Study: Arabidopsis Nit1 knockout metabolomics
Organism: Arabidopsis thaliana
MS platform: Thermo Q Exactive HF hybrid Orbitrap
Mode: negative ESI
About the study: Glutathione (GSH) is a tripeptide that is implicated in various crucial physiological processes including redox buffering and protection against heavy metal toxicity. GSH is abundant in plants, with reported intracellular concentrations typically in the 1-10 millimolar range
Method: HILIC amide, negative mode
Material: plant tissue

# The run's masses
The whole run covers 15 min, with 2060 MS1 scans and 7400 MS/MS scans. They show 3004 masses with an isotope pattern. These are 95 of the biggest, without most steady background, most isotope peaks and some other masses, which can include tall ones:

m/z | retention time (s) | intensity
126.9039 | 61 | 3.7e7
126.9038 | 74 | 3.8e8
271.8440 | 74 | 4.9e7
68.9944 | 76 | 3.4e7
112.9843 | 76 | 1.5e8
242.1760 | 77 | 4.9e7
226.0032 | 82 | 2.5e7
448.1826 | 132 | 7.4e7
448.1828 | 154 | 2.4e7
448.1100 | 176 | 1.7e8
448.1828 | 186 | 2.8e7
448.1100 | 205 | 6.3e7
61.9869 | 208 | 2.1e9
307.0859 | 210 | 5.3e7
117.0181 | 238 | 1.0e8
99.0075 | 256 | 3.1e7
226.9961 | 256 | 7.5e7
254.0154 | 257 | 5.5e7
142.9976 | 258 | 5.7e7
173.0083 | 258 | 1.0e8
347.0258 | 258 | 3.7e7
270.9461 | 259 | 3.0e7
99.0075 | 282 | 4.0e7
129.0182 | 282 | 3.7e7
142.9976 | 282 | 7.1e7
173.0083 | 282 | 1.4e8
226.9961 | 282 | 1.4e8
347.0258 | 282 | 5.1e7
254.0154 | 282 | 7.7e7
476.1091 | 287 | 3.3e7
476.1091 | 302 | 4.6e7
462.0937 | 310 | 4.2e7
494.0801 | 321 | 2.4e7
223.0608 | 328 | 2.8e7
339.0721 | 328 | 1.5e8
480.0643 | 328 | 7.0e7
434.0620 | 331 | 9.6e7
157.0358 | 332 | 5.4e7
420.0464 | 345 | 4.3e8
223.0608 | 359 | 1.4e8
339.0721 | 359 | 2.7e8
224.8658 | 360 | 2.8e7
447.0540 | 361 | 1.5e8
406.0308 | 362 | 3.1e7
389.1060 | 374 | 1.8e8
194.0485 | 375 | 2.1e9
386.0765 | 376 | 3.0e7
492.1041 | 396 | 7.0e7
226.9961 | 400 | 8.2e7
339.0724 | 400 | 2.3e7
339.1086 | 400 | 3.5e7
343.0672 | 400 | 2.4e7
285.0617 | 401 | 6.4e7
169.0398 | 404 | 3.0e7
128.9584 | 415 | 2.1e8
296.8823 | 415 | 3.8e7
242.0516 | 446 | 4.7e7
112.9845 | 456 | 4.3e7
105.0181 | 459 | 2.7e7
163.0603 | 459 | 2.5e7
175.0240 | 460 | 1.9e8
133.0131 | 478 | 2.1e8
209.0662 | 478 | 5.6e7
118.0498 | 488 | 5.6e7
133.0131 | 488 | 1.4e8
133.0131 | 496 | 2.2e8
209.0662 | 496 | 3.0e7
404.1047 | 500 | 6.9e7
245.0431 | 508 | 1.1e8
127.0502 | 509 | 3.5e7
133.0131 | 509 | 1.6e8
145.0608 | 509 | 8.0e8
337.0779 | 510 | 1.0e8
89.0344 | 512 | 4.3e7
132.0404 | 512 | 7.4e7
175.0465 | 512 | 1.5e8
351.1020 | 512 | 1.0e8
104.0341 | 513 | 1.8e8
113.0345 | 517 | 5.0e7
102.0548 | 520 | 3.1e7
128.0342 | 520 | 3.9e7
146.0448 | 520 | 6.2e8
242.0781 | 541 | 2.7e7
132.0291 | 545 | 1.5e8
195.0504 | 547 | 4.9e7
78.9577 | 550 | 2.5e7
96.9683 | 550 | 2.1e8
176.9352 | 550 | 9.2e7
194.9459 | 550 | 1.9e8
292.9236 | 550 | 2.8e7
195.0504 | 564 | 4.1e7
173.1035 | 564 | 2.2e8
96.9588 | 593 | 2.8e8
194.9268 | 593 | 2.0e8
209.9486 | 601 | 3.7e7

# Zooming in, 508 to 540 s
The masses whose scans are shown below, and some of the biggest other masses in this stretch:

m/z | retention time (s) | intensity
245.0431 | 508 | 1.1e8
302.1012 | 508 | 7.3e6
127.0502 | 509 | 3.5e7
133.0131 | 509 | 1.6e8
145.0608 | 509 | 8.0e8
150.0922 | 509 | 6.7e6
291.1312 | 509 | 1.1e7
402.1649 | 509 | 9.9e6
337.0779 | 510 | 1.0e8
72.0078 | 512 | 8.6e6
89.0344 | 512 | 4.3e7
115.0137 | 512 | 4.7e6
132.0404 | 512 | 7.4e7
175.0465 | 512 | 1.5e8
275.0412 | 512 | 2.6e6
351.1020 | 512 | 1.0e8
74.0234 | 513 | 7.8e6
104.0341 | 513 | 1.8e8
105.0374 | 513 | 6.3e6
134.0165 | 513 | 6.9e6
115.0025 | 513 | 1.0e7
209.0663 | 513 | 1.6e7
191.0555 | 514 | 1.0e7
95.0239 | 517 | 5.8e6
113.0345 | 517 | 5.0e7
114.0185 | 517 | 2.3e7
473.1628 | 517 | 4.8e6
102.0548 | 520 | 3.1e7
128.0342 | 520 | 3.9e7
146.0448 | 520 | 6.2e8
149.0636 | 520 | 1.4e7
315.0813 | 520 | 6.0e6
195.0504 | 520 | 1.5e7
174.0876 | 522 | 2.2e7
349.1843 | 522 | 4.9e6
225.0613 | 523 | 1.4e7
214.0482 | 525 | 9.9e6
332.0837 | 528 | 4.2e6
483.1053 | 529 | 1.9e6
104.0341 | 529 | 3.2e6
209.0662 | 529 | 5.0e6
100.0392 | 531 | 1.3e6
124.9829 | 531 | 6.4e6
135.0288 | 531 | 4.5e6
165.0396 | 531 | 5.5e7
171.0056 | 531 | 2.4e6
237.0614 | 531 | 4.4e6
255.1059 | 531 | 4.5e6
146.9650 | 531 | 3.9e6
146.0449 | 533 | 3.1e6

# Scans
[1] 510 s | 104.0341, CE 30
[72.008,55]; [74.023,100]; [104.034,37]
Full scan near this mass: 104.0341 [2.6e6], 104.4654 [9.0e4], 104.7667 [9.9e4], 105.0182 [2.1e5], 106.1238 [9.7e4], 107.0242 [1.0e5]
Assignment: Likely formula C3H7NO3 ([M-H]-, ion C3H6NO3-). This scan alone may not settle the call. Estimated probability 0.84.
Candidates for C3H7NO3 [M-H]-, with the chance of each:
  0.13 SERINE, NC(CO)C(=O)O
  0.03 2,3-dihydroxypropanamide, NC(=O)C(O)CO
  0.84 none of these

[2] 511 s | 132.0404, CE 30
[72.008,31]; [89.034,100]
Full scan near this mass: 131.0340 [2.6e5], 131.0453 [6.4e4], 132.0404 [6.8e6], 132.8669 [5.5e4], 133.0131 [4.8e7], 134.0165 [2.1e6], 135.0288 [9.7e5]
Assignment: Likely formula C3H7N3O3 ([M-H]-, ion C3H6N3O3-). This scan alone may not settle the call. Estimated probability 0.79.
Candidates for C3H7N3O3 [M-H]-, with the chance of each:
  0.12 2-ureidoglycine, NC(=O)NC(N)C(=O)O
  0.06 2-(carbamoylamino)-2-hydroxyacetamide, NC(=O)NC(O)C(N)=O
  0.04 2-(2-carbamoylhydrazinyl)acetic acid, NC(=O)NNCC(=O)O
  0.03 N-(Carboxyaminomethyl)urea, NC(=O)NCNC(=O)O
  0.75 none of these

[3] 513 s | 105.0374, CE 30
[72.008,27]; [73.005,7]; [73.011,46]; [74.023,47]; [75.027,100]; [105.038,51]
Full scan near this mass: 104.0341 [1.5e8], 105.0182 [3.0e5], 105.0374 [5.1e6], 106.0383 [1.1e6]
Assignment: Tentative composition C3H6NO3-. What was isolated is the M+1 isotope of that ion.

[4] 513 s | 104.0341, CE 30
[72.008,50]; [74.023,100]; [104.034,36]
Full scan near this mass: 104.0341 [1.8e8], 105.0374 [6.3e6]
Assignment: Likely formula C3H7NO3 ([M-H]-, ion C3H6NO3-). This scan alone may not settle the call. Estimated probability 0.84.
Candidates for C3H7NO3 [M-H]-, with the chance of each:
  0.13 SERINE, NC(CO)C(=O)O
  0.03 2,3-dihydroxypropanamide, NC(=O)C(O)CO
  0.84 none of these

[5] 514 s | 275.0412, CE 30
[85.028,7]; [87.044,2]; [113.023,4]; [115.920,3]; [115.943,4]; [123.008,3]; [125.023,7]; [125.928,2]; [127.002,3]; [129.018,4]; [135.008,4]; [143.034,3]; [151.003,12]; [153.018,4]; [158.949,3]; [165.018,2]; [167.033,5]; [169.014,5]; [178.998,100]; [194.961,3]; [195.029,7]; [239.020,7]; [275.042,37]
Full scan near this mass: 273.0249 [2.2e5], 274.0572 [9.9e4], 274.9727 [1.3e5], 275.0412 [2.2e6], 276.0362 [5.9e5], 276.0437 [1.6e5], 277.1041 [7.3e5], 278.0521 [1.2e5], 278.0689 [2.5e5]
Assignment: Fragment formulas: 239.020 C10H7O7-, 195.029 C9H7O5-, 125.023 C6H5O3-, 85.028 C4H5O2-. Tentative composition C10H11O9-. Estimated probability 0.66.

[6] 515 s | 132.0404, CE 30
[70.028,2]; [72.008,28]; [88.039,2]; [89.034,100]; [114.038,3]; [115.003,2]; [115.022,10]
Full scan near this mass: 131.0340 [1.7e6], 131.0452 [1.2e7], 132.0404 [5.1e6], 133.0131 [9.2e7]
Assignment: Ion formula C3H6N3O3-; adduct and structure open. This scan alone may not settle the call. Estimated probability 0.90.

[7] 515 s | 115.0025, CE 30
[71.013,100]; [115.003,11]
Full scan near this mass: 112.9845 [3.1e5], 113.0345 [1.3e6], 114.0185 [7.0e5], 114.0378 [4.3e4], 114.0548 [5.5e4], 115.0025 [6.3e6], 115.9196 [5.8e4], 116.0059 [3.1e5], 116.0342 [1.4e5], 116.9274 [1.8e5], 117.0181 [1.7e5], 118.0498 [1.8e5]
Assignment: Likely formula C4H4O4 ([M-H]-, ion C4H3O4-). This scan alone may not settle the call. Estimated probability 0.77.
Candidates for C4H4O4 [M-H]-, with the chance of each:
  0.14 Fumaric acid, O=C(O)C=CC(=O)O
  0.86 none of these

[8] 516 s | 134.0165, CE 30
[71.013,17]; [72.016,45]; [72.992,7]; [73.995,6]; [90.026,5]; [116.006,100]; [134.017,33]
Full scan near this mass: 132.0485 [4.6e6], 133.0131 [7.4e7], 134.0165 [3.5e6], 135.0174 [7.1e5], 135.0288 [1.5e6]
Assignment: Tentative composition C4H5O5-. What was isolated is the M+1 isotope of that ion.

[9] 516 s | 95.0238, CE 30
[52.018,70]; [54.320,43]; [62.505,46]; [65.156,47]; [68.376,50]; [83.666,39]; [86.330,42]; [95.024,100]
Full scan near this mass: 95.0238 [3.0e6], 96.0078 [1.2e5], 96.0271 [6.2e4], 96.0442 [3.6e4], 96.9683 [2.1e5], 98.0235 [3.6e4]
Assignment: Tentative composition C4H3N2O-. Another ion of the same compound would help confirm this. Some main peaks are unassigned, so the spectrum may be mixed.

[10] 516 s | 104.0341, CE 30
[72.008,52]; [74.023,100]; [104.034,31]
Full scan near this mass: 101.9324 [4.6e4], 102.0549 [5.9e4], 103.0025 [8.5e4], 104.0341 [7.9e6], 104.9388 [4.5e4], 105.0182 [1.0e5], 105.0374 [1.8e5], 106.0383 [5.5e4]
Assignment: Assigned ions: 74.023 C2H4NO2-, 72.008 C2H2NO2-. Tentative composition C3H6NO3-. Estimated probability 0.51.
Candidates for C3H7NO3 [M-H]-, with the chance of each:
  0.46 SERINE, NC(CO)C(=O)O
  0.54 none of these

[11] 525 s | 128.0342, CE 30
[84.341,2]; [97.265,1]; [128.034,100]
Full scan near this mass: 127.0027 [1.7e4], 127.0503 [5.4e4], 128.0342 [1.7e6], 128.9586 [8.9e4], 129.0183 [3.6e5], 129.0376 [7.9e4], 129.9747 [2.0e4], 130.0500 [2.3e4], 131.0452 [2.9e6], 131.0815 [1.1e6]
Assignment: Ion formula C5H6NO3-; adduct and structure open. Another ion of the same compound would help confirm this.

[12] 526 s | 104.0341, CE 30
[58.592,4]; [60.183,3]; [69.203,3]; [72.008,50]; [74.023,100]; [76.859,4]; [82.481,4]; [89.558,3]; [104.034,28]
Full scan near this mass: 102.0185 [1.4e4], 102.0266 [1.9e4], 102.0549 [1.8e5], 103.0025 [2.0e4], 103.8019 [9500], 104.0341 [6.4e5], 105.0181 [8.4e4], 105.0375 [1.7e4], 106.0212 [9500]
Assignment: Likely formula C3H7NO3 ([M-H]-, ion C3H6NO3-). This scan alone may not settle the call. Estimated probability 0.77.
Candidates for C3H7NO3 [M-H]-, with the chance of each:
  0.13 SERINE, NC(CO)C(=O)O
  0.03 2,3-dihydroxypropanamide, NC(=O)C(O)CO
  0.84 none of these

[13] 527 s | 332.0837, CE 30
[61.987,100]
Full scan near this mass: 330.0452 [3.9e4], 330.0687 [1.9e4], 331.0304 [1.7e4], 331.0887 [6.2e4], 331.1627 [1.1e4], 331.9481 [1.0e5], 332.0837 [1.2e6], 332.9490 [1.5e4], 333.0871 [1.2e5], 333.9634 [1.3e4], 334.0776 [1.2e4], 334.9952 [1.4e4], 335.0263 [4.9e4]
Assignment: Ion formula C9H18NO12-; adduct and structure open. This scan alone may not settle the call. Estimated probability 0.95.

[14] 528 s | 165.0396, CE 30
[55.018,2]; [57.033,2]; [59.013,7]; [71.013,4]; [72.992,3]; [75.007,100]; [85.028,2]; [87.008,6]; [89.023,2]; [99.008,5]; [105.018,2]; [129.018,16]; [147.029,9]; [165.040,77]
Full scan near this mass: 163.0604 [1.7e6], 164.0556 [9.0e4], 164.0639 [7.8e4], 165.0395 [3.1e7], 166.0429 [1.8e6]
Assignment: Assigned ions: 147.029 C5H7O5-, 129.018 C5H5O4-, 75.007 C2H3O3-. Likely Xylonic acid, O=C(O)C(O)C(O)C(O)CO (C5H10O6, [M-H]-). Estimated probability 0.79.
Candidates for C5H10O6 [M-H]-, with the chance of each:
  0.79 Xylonic acid, O=C(O)C(O)C(O)C(O)CO
  0.21 none of these

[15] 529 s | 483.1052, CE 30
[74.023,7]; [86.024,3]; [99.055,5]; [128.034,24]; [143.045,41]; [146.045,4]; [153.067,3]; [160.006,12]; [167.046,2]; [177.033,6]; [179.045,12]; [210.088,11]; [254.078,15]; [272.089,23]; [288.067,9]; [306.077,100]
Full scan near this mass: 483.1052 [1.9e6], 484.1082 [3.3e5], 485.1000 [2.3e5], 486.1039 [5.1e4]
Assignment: Assigned product ions: 160.006 C5H6NO3S-, 143.045 C5H7N2O3-, 128.034 C5H6NO3-. Tentative composition C16H27N4O7S3-. Estimated probability 0.57.
Candidates for C16H28N4O7S3 [M-H]-, with the chance of each:
  0.49 Sulforaphane-glutathione, C[S+]([O-])CCCCN=C(S)SCC(NC(=O)CCC(N)C(=O)O)C(=O)NCC(=O)O
  0.51 none of these

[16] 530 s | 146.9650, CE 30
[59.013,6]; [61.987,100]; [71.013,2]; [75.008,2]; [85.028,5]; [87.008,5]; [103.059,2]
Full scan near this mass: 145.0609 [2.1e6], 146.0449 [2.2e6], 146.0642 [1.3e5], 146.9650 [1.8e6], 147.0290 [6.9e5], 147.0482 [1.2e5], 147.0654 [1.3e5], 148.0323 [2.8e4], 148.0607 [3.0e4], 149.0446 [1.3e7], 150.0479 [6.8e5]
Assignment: No annotation.

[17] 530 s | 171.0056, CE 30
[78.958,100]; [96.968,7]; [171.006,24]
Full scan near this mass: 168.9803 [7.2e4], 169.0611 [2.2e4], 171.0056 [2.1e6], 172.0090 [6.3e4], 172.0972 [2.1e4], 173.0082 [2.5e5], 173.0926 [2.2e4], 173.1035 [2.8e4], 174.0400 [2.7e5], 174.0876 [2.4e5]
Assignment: Assigned product ions: 96.968 H2O4P-, 78.958 O3P-. [M-H]- of C3H9O6P; best candidate, uncertain: Glycerol 3-phosphate, O=P(O)(O)OCC(O)CO. Estimated probability 0.53.
Candidates for C3H9O6P [M-H]-, with the chance of each:
  0.53 Glycerol 3-phosphate, O=P(O)(O)OCC(O)CO
  0.23 Glycerol 2-phosphate, O=P(O)(O)OC(CO)CO
  0.24 none of these

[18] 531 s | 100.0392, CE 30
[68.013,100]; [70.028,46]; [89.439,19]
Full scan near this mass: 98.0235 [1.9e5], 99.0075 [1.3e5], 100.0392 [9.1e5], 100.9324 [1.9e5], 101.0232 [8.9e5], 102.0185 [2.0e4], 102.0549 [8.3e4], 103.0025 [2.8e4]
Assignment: Tentative composition C4H6NO2-. Another ion of the same compound would help confirm this. Estimated probability 0.75.

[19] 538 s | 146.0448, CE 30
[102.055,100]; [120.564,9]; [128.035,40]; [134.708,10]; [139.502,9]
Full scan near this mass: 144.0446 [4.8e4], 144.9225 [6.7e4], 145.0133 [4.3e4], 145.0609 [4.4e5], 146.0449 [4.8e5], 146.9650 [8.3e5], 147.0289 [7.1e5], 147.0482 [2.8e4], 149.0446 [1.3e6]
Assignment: Fragments: 128.035 C5H6NO3-, 102.055 C4H8NO2-. [M-H]- of C5H9NO4: glutamic acid, NC(CCC(=O)O)C(=O)O. Estimated probability 0.96. Class: Carboxylic acids and derivatives.
Candidates for C5H9NO4 [M-H]-, with the chance of each:
  0.96 glutamic acid, NC(CCC(=O)O)C(=O)O
  0.04 none of these

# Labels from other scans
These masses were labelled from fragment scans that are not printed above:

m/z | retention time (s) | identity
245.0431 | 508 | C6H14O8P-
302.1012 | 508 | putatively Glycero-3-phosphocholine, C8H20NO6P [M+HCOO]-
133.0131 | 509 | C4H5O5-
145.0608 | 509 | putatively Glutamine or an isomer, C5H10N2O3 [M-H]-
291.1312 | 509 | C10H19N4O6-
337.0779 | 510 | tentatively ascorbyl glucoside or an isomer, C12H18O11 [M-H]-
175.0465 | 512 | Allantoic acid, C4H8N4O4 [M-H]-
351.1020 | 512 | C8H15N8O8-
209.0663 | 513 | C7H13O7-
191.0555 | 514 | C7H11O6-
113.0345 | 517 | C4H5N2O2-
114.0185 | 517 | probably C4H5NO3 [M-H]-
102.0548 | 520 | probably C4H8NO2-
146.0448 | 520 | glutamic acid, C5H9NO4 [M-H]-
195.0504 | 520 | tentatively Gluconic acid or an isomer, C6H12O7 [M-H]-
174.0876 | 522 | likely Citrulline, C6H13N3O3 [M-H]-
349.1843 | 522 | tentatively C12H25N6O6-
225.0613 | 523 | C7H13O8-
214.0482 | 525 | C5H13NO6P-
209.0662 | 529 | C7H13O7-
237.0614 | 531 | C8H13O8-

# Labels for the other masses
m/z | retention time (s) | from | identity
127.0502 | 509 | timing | probably [M-H-H2O]- of the molecule that gives 145.0608 (putatively Glutamine or an isomer)
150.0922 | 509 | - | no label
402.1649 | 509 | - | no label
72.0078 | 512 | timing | probably an in-source fragment of the molecule that gives 104.0341 (C3H7NO3)
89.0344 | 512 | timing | probably an in-source fragment of the molecule that gives 132.0404 (C3H7N3O3)
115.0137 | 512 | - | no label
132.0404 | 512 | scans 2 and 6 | probably C3H7N3O3 [M-H]-
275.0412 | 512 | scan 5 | tentatively C10H11O9-
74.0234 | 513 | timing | probably an in-source fragment of the molecule that gives 104.0341 (C3H7NO3)
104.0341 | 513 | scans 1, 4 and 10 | probably C3H7NO3 [M-H]-
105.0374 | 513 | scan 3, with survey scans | probably an isotope peak of 104.0341
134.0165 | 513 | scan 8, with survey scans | probably an isotope peak of 133.0131
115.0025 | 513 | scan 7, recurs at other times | probably C4H4O4 [M-H]- (perhaps background, or a peak's tail)
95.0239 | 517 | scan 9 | tentatively C4H3N2O- (the spectrum may be mixed)
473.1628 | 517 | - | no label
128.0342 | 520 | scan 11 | probably C5H6NO3-
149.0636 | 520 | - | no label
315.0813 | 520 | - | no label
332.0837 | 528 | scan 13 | probably C9H18NO12-
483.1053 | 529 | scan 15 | tentatively C16H27N4O7S3-
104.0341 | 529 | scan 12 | probably C3H7NO3 [M-H]-
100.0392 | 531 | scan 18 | tentatively C4H6NO2-
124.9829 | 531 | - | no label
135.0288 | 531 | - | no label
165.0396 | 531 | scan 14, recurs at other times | likely Xylonic acid, C5H10O6 [M-H]- (perhaps background, or a peak's tail)
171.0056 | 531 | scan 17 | tentatively Glycerol 3-phosphate, C3H9O6P [M-H]-
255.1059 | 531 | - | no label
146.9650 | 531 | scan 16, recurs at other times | no label (perhaps background, or a peak's tail)
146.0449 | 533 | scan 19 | glutamic acid, C5H9NO4 [M-H]-

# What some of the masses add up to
- At 509 s, 2 masses probably come from one molecule, putatively Glutamine or an isomer (C5H10N2O3): 145.0608 [M-H]- and 127.0502 [M-H-H2O]-.
- At 512 s, 2 masses probably come from one molecule, C3H7N3O3: 132.0404 [M-H]- and 89.0344 fragment.
- At 513 s, 3 masses probably come from one molecule, C3H7NO3: 104.0341 [M-H]-, 72.0078 fragment and 74.0234 fragment.